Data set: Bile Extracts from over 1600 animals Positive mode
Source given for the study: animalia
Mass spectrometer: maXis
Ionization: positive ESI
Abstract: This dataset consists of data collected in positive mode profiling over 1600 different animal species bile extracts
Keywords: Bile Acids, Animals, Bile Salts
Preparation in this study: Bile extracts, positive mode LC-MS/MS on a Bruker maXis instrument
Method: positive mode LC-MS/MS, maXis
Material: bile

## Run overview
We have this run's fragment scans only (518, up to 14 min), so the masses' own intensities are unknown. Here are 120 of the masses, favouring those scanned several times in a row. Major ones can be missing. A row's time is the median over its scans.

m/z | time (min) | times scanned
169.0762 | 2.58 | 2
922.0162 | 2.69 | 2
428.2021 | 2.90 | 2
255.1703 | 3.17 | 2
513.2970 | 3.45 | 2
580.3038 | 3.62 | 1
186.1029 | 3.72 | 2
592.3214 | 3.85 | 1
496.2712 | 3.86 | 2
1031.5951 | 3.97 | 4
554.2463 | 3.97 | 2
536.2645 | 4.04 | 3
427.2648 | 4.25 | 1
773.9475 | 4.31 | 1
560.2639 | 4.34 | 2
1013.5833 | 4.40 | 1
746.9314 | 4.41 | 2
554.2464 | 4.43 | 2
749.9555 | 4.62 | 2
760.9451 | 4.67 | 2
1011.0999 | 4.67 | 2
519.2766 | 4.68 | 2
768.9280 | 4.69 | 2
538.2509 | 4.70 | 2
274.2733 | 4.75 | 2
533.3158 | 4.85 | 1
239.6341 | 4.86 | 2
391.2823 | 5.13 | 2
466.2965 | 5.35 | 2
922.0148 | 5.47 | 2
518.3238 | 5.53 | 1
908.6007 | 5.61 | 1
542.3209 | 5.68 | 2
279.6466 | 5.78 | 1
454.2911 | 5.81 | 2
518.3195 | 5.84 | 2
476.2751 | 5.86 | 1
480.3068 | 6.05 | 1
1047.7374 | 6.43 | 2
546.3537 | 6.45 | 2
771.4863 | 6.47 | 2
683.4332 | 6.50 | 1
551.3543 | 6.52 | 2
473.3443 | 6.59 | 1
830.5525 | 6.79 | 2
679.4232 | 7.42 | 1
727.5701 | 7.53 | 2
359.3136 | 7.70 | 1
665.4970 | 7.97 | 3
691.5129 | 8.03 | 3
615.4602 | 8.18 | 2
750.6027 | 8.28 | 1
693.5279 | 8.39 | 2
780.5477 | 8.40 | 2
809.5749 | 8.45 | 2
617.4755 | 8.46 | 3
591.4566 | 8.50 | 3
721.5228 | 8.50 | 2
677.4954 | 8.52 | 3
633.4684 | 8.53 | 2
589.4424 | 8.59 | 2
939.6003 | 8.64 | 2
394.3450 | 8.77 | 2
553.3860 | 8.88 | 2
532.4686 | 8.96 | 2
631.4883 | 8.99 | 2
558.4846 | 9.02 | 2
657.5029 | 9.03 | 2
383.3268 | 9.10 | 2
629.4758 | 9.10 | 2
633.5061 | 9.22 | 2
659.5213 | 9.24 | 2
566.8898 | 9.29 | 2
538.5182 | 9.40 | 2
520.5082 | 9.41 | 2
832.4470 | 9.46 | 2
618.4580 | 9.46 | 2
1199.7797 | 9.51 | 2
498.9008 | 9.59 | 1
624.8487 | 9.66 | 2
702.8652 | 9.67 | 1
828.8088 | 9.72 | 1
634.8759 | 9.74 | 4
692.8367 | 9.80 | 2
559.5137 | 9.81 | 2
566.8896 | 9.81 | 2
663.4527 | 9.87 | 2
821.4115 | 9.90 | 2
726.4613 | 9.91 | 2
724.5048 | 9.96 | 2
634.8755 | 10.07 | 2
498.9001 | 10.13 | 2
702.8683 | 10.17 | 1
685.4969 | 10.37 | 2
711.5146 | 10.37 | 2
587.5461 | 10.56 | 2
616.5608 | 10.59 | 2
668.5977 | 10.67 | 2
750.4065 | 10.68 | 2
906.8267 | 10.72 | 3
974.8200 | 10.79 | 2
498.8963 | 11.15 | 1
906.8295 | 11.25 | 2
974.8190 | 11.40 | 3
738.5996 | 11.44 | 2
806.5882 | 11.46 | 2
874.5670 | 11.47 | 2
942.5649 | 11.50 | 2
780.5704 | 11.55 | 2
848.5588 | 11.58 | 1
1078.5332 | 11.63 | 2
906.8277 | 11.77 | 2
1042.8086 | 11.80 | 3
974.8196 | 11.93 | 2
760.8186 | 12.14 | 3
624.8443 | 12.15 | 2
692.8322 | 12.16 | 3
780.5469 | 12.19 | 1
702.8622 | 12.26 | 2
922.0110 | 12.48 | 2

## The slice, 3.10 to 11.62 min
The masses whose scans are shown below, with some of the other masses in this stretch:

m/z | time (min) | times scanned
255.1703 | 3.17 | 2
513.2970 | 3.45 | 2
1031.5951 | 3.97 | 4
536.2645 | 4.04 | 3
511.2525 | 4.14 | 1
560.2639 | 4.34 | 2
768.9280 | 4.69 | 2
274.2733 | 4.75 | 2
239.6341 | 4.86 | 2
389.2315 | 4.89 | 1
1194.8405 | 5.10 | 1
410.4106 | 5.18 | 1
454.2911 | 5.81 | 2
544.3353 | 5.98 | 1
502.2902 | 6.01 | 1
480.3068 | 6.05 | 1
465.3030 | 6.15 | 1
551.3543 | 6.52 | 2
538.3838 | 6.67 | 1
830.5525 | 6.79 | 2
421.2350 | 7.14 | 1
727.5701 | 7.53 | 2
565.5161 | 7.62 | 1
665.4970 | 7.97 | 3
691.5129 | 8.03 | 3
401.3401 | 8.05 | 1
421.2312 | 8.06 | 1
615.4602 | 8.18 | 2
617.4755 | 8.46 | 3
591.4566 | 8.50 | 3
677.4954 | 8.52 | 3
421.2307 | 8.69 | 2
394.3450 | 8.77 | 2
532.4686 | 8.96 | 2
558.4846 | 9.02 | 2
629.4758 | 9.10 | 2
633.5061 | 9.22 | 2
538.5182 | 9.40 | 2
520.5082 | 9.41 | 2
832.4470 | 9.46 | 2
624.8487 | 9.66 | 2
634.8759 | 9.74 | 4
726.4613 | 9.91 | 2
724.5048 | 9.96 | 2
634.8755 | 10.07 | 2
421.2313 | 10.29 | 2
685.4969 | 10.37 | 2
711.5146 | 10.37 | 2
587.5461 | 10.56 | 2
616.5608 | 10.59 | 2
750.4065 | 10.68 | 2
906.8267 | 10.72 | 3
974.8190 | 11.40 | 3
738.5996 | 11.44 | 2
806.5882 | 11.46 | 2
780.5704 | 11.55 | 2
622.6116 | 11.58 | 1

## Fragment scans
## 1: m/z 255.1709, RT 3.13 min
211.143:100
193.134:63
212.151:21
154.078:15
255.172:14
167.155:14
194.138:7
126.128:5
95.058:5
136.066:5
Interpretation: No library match. Tentative formulas, best first: C13H23N2O3+ 0.19. Fragments with one fitting formula: 167.155 C10H19N2+, 126.128 C8H16N+.

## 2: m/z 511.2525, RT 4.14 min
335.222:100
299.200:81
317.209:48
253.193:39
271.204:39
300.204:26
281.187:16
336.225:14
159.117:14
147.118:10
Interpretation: Ion C26H39O10+, likely [M+H]+ of C26H38O10; structure open.
Peak formulas, by exact mass: 335.222 C20H31O4+ | 317.209 C20H29O3+ | 299.200 C20H27O2+ | 281.187 C20H25O+ | 271.204 C19H27O+ | 253.193 C19H25+ | 159.117 C12H15+

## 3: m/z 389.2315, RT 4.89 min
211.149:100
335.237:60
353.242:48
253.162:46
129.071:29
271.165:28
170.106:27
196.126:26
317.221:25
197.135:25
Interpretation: Tentative composition C23H33O5+. Much of the strong signal is not assigned to this ion.

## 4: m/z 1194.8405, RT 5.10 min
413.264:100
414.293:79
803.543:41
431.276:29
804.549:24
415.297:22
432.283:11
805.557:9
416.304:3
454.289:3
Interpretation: Tentative composition C70H116NO14+. This ion alone may not settle the call.
Peak formulas, by exact mass: 805.557 C50H77O8+ | 804.549 C42H78NO13+ | 413.264 C26H37O4+

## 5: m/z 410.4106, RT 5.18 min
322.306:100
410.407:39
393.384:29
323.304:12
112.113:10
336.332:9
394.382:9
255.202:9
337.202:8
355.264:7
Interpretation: Tentative composition C25H52N3O+. Much of the strong signal is not assigned to this ion.

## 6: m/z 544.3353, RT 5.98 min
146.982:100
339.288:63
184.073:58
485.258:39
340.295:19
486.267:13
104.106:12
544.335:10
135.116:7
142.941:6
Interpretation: Ion C26H52NNaO7P+, likely [M+Na]+ of C26H52NO7P; structure open. Likely class: Glycerophospholipids.
Peak formulas, by exact mass: 544.335 C26H52NNaO7P+ precursor | 485.258 C23H43NaO7P+ | 146.982 C2H5NaO4P+ | 135.116 C10H15+ | 104.106 C5H14NO+

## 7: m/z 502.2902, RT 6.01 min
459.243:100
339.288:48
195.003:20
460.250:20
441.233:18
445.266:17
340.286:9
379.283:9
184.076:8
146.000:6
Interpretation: [M+Na]+ of C23H46NO7P. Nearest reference: LPE 18:1; the fit is partial. Belongs to lysophosphatidylethanolamine.
Peak formulas, by exact mass: 459.243 C21H41NaO7P+ | 441.233 C21H39NaO6P+ | 379.283 C21H40NaO4+ | 195.003 C3H9NaO6P+ | 146.000 C4H5NO3P+

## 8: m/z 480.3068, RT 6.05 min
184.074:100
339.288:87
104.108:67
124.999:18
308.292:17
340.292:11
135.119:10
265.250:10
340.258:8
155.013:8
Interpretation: Appears at about the same time as scan 7, and together they fit one molecule, C23H46NO7P, as [M+Na]+ there and [M+H]+ here. That would make the ion C23H47NO7P+.
Peak formulas, by exact mass: 340.258 C16H39NO4P+ | 339.288 C21H39O3+ | 308.292 C20H38NO+ | 265.250 C18H33O+ | 124.999 C2H6O4P+

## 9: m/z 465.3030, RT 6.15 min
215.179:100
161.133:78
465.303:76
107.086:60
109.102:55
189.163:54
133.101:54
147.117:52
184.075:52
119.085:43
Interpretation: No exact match. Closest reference: 5beta-Cholestane-3alpha,7alpha,26-triol, CC(CO)CCCC(C)C1CCC2C3C(O)CC4CC(O)CCC4(C)C3CCC12C ([M+H-2H2O]+ 385.3465), shifted by +79.9568 (+O3S). (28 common, 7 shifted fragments) That gives C27H45O4S+. Reads as sulfate added. The formula is firmer than the structure.
Peak formulas, by exact mass: 465.303 C27H45O4S+ precursor | 215.179 C16H23+ | 189.163 C14H21+ | 161.133 C12H17+ | 147.117 C11H15+ | 133.101 C10H13+ | 119.085 C9H11+ | 109.102 C8H13+ | 107.086 C8H11+

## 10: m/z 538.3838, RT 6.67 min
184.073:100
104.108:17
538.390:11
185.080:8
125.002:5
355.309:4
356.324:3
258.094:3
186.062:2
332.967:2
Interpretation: Fragments are those of a lysophosphatidylcholine. Mass fits LPC 19:0, C27H56NO7P, as [M+H]+.
Peak formulas, by exact mass: 538.390 C27H57NO7P+ precursor | 185.080 C9H13O4+ | 184.073 C5H15NO4P+ | 104.108 C5H14NO+

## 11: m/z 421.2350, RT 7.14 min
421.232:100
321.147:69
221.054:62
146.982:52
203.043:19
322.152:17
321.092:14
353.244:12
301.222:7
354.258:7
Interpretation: Ion formula C18H39NaO7P+; adduct and structure open. This scan alone may not settle the call.
Peak formulas, by exact mass: 421.232 C18H39NaO7P+ precursor | 353.244 C17H38O5P+ | 221.054 C6H15NaO5P+ | 203.043 C6H13NaO4P+ | 146.982 C2H5NaO4P+

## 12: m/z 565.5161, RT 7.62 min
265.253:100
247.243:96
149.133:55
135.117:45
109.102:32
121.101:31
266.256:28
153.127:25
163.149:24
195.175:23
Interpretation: Ion formula C36H69O4+; adduct and structure open. Likely class: Fatty Acyls.
Peak formulas, by exact mass: 265.253 C18H33O+ | 247.243 C18H31+ | 195.175 C13H23O+ | 163.149 C12H19+ | 153.127 C10H17O+ | 149.133 C11H17+ | 135.117 C10H15+ | 121.101 C9H13+ | 109.102 C8H13+

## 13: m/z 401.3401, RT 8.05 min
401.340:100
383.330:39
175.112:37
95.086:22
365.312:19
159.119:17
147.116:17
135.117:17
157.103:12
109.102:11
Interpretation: Ion formula C27H45O2+; adduct and structure open. Likely class: Steroids and steroid derivatives.
Chance of each structure for C27H44O2 [M+H]+: 9% 7-Oxocholesterol, CC(C)CCCC(C)C1CCC2C3C(=O)C=C4CC(O)CCC4(C)C3CCC12C | 4% alfacalcidol, C=C1C(=CC=C2CCCC3(C)C2CCC3C(C)CCCC(C)C)CC(O)CC1O | 87% none of these
Peak formulas, by exact mass: 401.340 C27H45O2+ precursor | 383.330 C27H43O+ | 175.112 C12H15O+ | 147.116 C11H15+ | 135.117 C10H15+ | 109.102 C8H13+ | 95.086 C7H11+

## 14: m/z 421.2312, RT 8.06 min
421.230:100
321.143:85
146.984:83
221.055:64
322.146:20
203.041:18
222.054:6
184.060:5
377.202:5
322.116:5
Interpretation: Ion C18H39NaO7P+, likely [M+Na]+ of C18H39O7P; structure open. Likely class: Organic phosphoric acids and derivatives.
Chance of each structure for C18H39O7P [M+Na]+: 17% Tri(butoxyethyl)phosphate, CCCCOCCOP(=O)(OCCOCCCC)OCCOCCCC | 83% none of these
Peak formulas, by exact mass: 421.230 C18H39NaO7P+ precursor | 377.202 C16H35NaO6P+ | 321.143 C12H27NaO6P+ | 146.984 C4H4O4P+

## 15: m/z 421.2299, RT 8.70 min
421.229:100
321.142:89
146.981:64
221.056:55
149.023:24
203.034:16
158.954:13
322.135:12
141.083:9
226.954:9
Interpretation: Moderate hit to Tri(butoxyethyl)phosphate, CCCCOCCOP(=O)(OCCOCCCC)OCCOCCCC; C18H39O7P as [M+Na]+. The formula is firmer than the structure. Compound class: Organic acids and derivatives / Organic phosphoric acids and derivatives.
Peak formulas, by exact mass: 421.229 C18H39NaO7P+ precursor | 321.142 C12H27NaO6P+ | 146.981 C2H5NaO4P+

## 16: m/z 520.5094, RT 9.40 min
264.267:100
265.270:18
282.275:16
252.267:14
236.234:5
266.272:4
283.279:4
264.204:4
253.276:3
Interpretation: Fragments are those of a ceramide. Mass fits Cer 18:1;O2/16:0, C34H67NO3, as [M+H-H2O]+.
Peak formulas, by exact mass: 264.267 C18H34N+ | 252.267 C17H34N+

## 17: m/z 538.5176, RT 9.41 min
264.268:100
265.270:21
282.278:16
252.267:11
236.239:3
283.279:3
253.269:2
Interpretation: Comes out with scan 16, and the two masses fit one molecule, C34H67NO3, as [M+H-H2O]+ there and [M+H]+ here. Fragments are those of a ceramide. Mass fits Cer 18:1;O2/16:0, C34H67NO3, as [M+H]+.
Peak formulas, by exact mass: 282.278 C18H36NO+ | 264.268 C18H34N+ | 252.267 C17H34N+

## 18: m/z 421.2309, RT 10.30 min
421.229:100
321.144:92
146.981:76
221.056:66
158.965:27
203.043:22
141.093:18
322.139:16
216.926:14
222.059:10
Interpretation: Ion C18H39NaO7P+, likely [M+Na]+ of C18H39O7P; structure open. Likely class: Organic phosphoric acids and derivatives.
Chance of each structure for C18H39O7P [M+Na]+: 17% Tri(butoxyethyl)phosphate, CCCCOCCOP(=O)(OCCOCCCC)OCCOCCCC | 83% none of these
Peak formulas, by exact mass: 421.229 C18H39NaO7P+ precursor | 321.144 C12H27NaO6P+ | 203.043 C6H13NaO4P+ | 146.981 C2H5NaO4P+

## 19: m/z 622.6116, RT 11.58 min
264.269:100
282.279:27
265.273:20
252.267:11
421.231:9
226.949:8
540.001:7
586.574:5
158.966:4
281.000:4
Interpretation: Cer 18:1;O2/22:0, C40H79NO3, [M+H]+; ceramide by its class-specific fragments.
Peak formulas, by exact mass: 282.279 C18H36NO+ | 264.269 C18H34N+ | 252.267 C17H34N+

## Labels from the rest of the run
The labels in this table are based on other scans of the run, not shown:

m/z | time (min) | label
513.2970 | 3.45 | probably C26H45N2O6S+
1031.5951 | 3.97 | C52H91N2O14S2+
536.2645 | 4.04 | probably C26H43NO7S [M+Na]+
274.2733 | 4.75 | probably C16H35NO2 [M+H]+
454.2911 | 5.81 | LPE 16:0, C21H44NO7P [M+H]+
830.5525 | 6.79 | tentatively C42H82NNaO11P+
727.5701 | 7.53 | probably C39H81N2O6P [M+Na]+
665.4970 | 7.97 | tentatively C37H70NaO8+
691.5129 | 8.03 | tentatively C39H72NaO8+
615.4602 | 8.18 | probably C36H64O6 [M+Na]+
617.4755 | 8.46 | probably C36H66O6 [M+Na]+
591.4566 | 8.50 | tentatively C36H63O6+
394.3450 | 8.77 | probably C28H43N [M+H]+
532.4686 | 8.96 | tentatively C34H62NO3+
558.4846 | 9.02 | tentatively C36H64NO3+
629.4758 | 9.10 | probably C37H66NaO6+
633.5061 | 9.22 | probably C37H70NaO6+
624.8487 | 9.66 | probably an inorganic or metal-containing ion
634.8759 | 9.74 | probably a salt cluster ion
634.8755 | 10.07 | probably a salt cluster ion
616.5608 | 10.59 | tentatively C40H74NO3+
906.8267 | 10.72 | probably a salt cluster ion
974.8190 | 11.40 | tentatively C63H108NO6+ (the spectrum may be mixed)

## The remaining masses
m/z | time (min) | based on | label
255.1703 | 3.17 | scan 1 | unknown
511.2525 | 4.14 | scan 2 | probably C26H38O10 [M+H]+
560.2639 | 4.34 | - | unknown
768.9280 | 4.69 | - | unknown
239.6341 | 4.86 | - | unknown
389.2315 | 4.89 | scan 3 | tentatively C23H33O5+ (the spectrum may be mixed)
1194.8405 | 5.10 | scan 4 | tentatively C70H116NO14+
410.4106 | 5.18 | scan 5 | tentatively C25H52N3O+ (the spectrum may be mixed)
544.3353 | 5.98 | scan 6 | probably C26H52NO7P [M+Na]+
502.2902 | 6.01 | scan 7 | tentatively LPE 18:1 or an isomer, C23H46NO7P [M+Na]+
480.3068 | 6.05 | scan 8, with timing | probably [M+H]+ of the molecule that gives 502.2902 (tentatively LPE 18:1 or an isomer)
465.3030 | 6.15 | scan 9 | C27H45O4S+
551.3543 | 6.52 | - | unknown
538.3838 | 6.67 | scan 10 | LPC 19:0, C27H56NO7P [M+H]+
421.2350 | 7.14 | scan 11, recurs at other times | probably C18H39NaO7P+ (perhaps background, or a peak's tail)
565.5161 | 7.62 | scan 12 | C36H69O4+
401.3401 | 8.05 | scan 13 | C27H45O2+
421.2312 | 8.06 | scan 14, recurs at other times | probably C18H39O7P [M+Na]+ (perhaps background, or a peak's tail)
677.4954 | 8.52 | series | probably a PEG-type polymer or detergent, one of a series 44.026 Da apart in neutral mass
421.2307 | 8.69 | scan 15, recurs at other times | tentatively Tri(butoxyethyl)phosphate or an isomer, C18H39O7P [M+Na]+, usually a lab contaminant (perhaps background, or a peak's tail)
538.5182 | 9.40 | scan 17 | Cer 18:1;O2/16:0, C34H67NO3 [M+H]+
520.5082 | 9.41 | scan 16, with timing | probably [M+H-H2O]+ of the molecule that gives 538.5182 (Cer 18:1;O2/16:0)
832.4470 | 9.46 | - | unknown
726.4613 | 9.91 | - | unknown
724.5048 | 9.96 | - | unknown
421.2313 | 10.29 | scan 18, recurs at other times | probably C18H39O7P [M+Na]+ (perhaps background, or a peak's tail)
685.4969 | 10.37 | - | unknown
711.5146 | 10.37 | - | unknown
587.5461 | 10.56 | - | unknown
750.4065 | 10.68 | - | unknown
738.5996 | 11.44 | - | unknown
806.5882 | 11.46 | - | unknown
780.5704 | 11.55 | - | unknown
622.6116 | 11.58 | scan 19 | Cer 18:1;O2/22:0, C40H79NO3 [M+H]+

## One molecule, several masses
- At 6.01 min, 2 masses probably come from one molecule, tentatively LPE 18:1 or an isomer (C23H46NO7P): 502.2902 [M+Na]+ and 480.3068 [M+H]+.
- At 9.40 min, 2 masses probably come from one molecule, Cer 18:1;O2/16:0 (C34H67NO3): 538.5182 [M+H]+ and 520.5082 [M+H-H2O]+.